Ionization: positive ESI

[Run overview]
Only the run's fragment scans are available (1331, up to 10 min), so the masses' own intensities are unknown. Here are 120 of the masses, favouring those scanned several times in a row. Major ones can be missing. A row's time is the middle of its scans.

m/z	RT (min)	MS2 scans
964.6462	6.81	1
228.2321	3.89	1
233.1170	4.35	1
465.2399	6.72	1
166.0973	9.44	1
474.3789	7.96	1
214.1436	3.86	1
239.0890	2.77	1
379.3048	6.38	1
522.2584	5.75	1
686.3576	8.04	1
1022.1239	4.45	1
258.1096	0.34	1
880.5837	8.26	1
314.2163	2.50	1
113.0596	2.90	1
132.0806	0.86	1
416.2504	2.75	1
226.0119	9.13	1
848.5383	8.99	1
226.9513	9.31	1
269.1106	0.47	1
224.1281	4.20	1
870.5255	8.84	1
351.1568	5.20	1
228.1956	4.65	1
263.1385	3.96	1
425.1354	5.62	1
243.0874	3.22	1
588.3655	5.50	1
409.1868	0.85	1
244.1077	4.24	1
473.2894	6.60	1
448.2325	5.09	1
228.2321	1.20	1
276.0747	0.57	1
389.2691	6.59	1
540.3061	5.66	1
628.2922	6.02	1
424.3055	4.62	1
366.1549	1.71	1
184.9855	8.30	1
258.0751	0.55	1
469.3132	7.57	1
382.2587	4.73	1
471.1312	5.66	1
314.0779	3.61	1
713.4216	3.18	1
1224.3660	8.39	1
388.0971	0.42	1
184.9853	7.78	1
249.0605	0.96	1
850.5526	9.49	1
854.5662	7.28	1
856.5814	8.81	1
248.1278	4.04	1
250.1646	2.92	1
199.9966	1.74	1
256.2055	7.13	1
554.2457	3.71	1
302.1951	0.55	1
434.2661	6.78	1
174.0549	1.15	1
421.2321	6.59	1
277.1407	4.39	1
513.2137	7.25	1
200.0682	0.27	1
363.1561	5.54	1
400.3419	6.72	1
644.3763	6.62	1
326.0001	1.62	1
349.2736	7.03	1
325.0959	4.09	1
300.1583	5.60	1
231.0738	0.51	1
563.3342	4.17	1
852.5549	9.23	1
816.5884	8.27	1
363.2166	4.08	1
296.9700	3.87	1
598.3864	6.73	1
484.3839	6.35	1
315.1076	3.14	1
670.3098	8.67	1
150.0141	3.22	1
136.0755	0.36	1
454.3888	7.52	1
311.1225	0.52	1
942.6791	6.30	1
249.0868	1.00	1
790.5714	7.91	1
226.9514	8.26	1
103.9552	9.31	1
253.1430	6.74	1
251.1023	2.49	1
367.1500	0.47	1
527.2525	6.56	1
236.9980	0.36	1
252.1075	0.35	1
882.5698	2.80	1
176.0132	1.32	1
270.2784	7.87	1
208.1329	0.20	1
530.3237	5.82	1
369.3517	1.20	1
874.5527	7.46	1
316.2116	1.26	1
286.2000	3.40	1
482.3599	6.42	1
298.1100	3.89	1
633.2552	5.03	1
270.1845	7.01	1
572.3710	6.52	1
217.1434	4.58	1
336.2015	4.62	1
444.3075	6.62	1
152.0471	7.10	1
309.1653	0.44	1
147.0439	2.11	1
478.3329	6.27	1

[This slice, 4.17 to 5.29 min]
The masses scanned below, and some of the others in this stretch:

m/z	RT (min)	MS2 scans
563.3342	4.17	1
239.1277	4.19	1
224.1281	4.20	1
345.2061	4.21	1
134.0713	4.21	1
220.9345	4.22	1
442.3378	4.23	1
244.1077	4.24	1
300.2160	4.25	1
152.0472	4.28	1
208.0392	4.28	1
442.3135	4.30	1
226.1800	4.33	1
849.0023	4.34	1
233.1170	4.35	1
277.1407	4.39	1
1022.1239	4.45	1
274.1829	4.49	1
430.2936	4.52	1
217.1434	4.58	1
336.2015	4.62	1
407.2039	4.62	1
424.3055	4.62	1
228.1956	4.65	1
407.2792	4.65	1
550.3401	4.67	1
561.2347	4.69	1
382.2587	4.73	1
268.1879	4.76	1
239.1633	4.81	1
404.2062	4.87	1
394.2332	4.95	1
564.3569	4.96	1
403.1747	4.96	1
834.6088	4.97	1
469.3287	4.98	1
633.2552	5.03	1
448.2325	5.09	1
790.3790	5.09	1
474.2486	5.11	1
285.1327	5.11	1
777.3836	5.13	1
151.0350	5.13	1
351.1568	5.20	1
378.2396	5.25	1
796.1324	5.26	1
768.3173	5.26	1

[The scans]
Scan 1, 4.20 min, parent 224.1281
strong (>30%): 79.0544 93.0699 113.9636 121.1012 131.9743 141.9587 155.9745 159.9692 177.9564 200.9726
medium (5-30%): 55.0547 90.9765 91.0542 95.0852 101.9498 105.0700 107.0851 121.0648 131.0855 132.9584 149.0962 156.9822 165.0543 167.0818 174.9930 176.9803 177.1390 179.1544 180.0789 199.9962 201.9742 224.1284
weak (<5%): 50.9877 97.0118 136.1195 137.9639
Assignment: Ion formula C12H18NO3+; adduct and structure open. This scan alone may not settle the call. Some main peaks are unassigned, so the spectrum may be mixed.

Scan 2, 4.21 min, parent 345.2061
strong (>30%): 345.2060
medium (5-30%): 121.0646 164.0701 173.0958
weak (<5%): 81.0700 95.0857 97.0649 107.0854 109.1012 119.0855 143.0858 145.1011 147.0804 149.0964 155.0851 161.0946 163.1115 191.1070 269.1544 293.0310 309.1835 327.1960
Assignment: Likely formula C21H28O4 ([M+H]+, ion C21H29O4+).
Peaks:
- 81.0700: C6H9+
- 95.0857: C7H11+
- 97.0649: C6H9O+
- 107.0854: C8H11+
- 109.1012: C8H13+
- 119.0855: C9H11+
- 121.0646: C8H9O+
- 143.0858: C11H11+
- 145.1011: C11H13+
- 147.0804: C10H11O+
- 149.0964: C10H13O+
- 155.0851: C12H11+
- 163.1115: C11H15O+
- 173.0958: C12H13O+
- 191.1070: C12H15O2+
- 269.1544: C18H21O2+
- 309.1835: C21H25O2+
- 327.1960: C21H27O3+
- 345.2060: precursor
Structure candidates for C21H28O4 [M+H]+, most likely first:
- 21-hydroxypregn-4-ene-3,11,20-trione, CC12CCC(=O)C=C1CCC1C2C(=O)CC2(C)C(C(=O)CO)CCC12 (0.44)
- CC12CC3OC34C(CCC3=CC(=O)CCC34C)C1CCC2C(=O)CO (0.13)
- CC(=O)C1CC(O)C2C3CCC4=CC(=O)CCC4(C)C3C(=O)CC12C (0.05)
- CC12CCC(=O)C=C1CC(O)C1C2=CCC2(C)C(C(=O)CO)CCC12 (0.04)
- CC12C(=CC(=O)CC1O)CCC1C2=CCC2(C)C(C(=O)CO)CCC12 (0.04)
- not listed (0.30)

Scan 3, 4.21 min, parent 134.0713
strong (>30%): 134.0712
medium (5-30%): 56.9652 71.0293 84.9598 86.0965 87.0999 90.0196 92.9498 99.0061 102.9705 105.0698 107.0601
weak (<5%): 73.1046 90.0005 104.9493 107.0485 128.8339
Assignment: Ion formula probably C7H8N3+. This spectrum alone may not be enough to confirm it.

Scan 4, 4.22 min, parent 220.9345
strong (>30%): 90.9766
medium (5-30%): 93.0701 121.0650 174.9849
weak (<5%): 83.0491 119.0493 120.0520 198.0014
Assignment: No formula scored well. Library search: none.

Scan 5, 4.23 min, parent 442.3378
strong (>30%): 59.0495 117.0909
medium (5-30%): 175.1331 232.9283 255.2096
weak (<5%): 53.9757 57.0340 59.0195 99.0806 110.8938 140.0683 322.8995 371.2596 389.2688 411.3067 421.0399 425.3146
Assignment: Likely PPG (7), CC(O)COC(C)COC(C)COC(C)COC(C)COC(C)COC(C)CO (C21H44O8, [M+NH4]+). Likely class: Organooxygen compounds.
Peaks:
- 57.0340: C3H5O+
- 59.0495: C3H7O+
- 117.0909: C6H13O2+
- 175.1331: C9H19O3+
Structure candidates for C21H44O8 [M+NH4]+, most likely first:
- PPG (7), CC(O)COC(C)COC(C)COC(C)COC(C)COC(C)COC(C)CO (0.84)
- CC(O)COCC(C)OCC(C)OCC(C)OCC(C)OCC(C)OCC(C)O (0.03)
- not listed (0.13)

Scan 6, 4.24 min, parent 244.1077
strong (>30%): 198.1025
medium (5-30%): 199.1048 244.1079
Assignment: Likely formula C13H13N3O2 ([M+H]+, ion C13H14N3O2+).
Peaks:
- 198.1025: C12H12N3+
- 244.1079: precursor

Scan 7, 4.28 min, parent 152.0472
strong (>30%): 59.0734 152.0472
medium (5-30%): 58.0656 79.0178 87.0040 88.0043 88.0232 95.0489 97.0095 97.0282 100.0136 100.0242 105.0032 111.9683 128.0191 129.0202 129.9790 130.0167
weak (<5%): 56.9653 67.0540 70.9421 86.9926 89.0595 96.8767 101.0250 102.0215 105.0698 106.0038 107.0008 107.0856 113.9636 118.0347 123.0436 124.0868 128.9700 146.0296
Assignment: Ion formula probably C6H11KNO+. Another ion of the same compound would help confirm this.

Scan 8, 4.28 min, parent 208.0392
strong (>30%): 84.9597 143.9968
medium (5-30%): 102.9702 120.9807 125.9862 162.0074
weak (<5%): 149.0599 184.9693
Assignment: Probably not a sample metabolite as such: calcium adduct ion, CaC7H10N3O2+.

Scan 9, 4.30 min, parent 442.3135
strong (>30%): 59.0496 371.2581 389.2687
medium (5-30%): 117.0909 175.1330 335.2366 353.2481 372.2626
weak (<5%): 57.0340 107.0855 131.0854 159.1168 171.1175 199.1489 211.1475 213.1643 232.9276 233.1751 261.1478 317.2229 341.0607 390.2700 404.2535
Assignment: By mass alone: 117.0909 C6H13O2+, 59.0496 C3H7O+. No formula scored well. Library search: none.

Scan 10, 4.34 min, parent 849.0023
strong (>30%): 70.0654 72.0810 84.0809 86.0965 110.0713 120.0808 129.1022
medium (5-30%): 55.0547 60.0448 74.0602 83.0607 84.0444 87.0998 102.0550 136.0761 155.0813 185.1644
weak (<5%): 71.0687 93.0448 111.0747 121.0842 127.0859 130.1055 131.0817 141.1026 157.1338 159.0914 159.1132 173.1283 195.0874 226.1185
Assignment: By mass alone: 155.0813 C7H11N2O2+, 136.0761 C8H10NO+, 129.1022 C6H13N2O+, 120.0808 C8H10N+, 110.0713 C5H8N3+, 102.0550 C4H8NO2+, 86.0965 C5H12N+, 84.0809 C5H10N+, 84.0444 C4H6NO+, 83.0607 C4H7N2+, 74.0602 C3H8NO+, 72.0810 C4H10N+, 70.0654 C4H8N+, 60.0448 C2H6NO+, 55.0547 C4H7+. No formula scored well. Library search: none.

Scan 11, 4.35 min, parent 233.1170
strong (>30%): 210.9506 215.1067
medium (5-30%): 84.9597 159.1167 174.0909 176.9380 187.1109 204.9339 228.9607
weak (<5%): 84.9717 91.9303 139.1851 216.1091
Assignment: Likely formula C14H16O3 ([M+H]+, ion C14H17O3+).
Peaks:
- 159.1167: C12H15+
- 187.1109: C13H15O+
- 215.1067: C14H15O2+

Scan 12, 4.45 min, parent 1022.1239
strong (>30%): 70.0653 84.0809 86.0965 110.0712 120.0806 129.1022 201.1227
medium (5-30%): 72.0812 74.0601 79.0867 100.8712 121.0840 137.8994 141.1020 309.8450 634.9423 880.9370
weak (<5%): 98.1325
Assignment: By mass alone: 141.1020 C7H13N2O+, 129.1022 C6H13N2O+, 120.0806 C8H10N+, 110.0712 C5H8N3+, 86.0965 C5H12N+, 84.0809 C5H10N+, 74.0601 C3H8NO+, 72.0812 C4H10N+, 70.0653 C4H8N+. No formula scored well. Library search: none.

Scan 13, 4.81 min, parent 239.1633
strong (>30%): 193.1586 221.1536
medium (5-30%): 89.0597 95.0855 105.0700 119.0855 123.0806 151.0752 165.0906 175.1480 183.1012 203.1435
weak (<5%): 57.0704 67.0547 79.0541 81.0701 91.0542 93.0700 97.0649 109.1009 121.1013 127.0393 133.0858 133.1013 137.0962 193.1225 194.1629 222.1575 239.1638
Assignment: Likely formula C14H22O3 ([M+H]+, ion C14H23O3+).
Peaks:
- 57.0704: C4H9+
- 93.0700: C7H9+
- 95.0855: C7H11+
- 105.0700: C8H9+
- 109.1009: C8H13+
- 119.0855: C9H11+
- 123.0806: C8H11O+
- 133.1013: C10H13+
- 151.0752: C9H11O2+
- 165.0906: C10H13O2+
- 175.1480: C13H19+
- 183.1012: C10H15O3+
- 193.1586: C13H21O+
- 203.1435: C14H19O+
- 221.1536: C14H21O2+
- 239.1638: precursor
Structure candidates for C14H22O3 [M+H]+, most likely first:
- 3,4-Dimethyl-5-pentyl-2-furanpropanoic acid, CCCCCc1oc(CCC(=O)O)c(C)c1C (0.24)
- not listed (0.76)

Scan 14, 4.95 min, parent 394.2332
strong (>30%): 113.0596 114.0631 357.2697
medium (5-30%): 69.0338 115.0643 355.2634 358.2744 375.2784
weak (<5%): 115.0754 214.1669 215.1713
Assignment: Ion formula probably C20H32N3O5+.
Peaks:
- 69.0338: C4H5O+
- 113.0596: C6H9O2+
- 115.0754: C6H11O2+

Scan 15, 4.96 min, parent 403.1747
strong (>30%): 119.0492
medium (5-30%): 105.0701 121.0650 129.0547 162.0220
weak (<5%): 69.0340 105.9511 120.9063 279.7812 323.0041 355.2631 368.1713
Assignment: Likely formula C22H26O7 ([M+H]+, ion C22H27O7+).
Peaks:
- 105.0701: C8H9+
- 119.0492: C8H7O+
- 121.0650: C8H9O+
- 129.0547: C6H9O3+
Structure candidates for C22H26O7 [M+H]+, most likely first:
- Cc1ccc(C2OC3COC(c4ccc(CO)cc4)OC3C(C(O)CO)O2)cc1 (in silico) (0.06)
- Cc1ccc(C2OCC3OC(c4ccc(CO)cc4)OC(C(O)CO)C3O2)cc1 (in silico) (0.04)
- Cc1ccc(C(=O)OCC(O)C(O)C(O)C2COC(c3ccc(C)cc3)O2)cc1 (in silico) (0.04)
- not listed (0.86)

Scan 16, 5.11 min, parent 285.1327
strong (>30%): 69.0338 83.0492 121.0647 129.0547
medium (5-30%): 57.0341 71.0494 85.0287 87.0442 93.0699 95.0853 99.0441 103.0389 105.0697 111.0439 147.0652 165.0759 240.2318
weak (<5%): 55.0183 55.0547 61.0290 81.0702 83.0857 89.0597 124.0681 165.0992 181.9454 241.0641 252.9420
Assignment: Likely formula C14H20O6 ([M+H]+, ion C14H21O6+).
Peaks:
- 55.0547: C4H7+
- 57.0341: C3H5O+
- 61.0290: C2H5O2+
- 69.0338: C4H5O+
- 71.0494: C4H7O+
- 81.0702: C6H9+
- 83.0492: C5H7O+
- 85.0287: C4H5O2+
- 87.0442: C4H7O2+
- 89.0597: C4H9O2+
- 93.0699: C7H9+
- 95.0853: C7H11+
- 99.0441: C5H7O2+
- 103.0389: C4H7O3+
- 105.0697: C8H9+
- 111.0439: C6H7O2+
- 121.0647: C8H9O+
- 129.0547: C6H9O3+
- 147.0652: C6H11O4+
- 165.0759: C6H13O5+
Structure candidates for C14H20O6 [M+H]+, most likely first:
- Cc1ccc(C2OCC(O)C(C(O)C(O)CO)O2)cc1 (0.11)
- Cc1ccc(C2OC(CO)C(O)C(C(O)CO)O2)cc1 (0.09)
- OCC(O)C1OCc2ccccc2COC1C(O)CO (0.06)
- not listed (0.74)

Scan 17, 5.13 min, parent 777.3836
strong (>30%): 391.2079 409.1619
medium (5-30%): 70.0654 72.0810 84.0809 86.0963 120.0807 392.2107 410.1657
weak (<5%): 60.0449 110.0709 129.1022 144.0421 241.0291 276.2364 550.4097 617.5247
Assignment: By mass alone: 120.0807 C8H10N+, 86.0963 C5H12N+, 84.0809 C5H10N+, 72.0810 C4H10N+, 70.0654 C4H8N+. No formula scored well. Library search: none.

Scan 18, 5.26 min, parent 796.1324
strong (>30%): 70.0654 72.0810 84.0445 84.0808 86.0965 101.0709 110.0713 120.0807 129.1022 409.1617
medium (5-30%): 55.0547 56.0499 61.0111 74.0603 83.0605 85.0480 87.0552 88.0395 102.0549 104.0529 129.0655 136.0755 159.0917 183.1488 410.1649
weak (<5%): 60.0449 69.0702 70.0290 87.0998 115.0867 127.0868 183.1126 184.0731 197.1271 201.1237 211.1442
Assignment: By mass alone: 159.0917 C10H11N2+, 136.0755 C8H10NO+, 129.1022 C6H13N2O+, 129.0655 C5H9N2O2+, 120.0807 C8H10N+, 110.0713 C5H8N3+, 102.0549 C4H8NO2+, 101.0709 C4H9N2O+, 88.0395 C3H6NO2+, 87.0552 C3H7N2O+, 86.0965 C5H12N+, 84.0808 C5H10N+, 84.0445 C4H6NO+, 83.0605 C4H7N2+, 74.0603 C3H8NO+, 72.0810 C4H10N+, 70.0654 C4H8N+, 56.0499 C3H6N+, 55.0547 C4H7+. No formula scored well. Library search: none.

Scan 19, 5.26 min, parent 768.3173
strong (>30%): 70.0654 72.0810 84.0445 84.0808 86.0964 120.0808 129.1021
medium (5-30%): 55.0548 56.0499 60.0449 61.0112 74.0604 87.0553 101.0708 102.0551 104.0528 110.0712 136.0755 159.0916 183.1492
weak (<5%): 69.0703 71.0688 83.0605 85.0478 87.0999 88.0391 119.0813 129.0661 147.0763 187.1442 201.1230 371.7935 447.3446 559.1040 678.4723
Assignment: By mass alone: 159.0916 C10H11N2+, 136.0755 C8H10NO+, 129.1021 C6H13N2O+, 120.0808 C8H10N+, 110.0712 C5H8N3+, 102.0551 C4H8NO2+, 101.0708 C4H9N2O+, 87.0553 C3H7N2O+, 86.0964 C5H12N+, 84.0808 C5H10N+, 84.0445 C4H6NO+, 74.0604 C3H8NO+, 72.0810 C4H10N+, 70.0654 C4H8N+, 60.0449 C2H6NO+, 56.0499 C3H6N+, 55.0548 C4H7+. No formula scored well. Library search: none.

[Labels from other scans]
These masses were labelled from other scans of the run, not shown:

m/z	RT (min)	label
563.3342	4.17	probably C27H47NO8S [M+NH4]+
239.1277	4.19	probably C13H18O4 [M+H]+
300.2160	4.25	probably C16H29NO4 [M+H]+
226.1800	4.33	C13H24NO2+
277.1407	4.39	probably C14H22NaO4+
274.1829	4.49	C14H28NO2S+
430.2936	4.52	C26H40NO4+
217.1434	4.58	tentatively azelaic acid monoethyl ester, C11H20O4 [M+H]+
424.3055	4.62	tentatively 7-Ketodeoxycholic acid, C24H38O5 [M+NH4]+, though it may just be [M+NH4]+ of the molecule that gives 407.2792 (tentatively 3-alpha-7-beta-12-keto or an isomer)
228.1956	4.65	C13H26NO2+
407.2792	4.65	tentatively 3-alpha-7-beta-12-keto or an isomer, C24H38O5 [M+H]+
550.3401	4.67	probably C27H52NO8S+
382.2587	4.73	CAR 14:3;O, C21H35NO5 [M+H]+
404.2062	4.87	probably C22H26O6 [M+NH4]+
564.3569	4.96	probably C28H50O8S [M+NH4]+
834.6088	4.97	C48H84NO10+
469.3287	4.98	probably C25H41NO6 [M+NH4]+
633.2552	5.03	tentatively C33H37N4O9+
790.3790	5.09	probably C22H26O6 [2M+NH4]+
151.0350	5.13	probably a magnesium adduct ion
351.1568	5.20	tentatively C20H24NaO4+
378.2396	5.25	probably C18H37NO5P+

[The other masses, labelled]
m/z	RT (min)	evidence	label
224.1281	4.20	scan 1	probably C12H18NO3+ (the spectrum may be mixed)
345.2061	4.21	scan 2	probably C21H28O4 [M+H]+
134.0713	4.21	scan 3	tentatively C7H8N3+
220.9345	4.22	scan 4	unassigned
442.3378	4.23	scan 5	likely PPG (7), C21H44O8 [M+NH4]+, usually a lab contaminant
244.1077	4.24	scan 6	probably C13H13N3O2 [M+H]+
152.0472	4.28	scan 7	tentatively C6H11KNO+
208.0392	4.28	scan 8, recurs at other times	probably a calcium adduct ion (perhaps background, or a peak's tail)
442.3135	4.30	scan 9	unassigned
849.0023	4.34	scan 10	unassigned
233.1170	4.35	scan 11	probably C14H16O3 [M+H]+
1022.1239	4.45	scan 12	unassigned
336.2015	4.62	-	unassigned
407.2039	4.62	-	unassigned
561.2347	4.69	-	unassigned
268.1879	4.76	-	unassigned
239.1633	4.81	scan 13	probably C14H22O3 [M+H]+
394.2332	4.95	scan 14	tentatively C20H32N3O5+
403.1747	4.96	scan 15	probably C22H26O7 [M+H]+
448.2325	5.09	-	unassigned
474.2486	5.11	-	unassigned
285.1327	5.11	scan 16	probably C14H20O6 [M+H]+
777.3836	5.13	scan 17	unassigned
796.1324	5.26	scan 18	unassigned
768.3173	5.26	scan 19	unassigned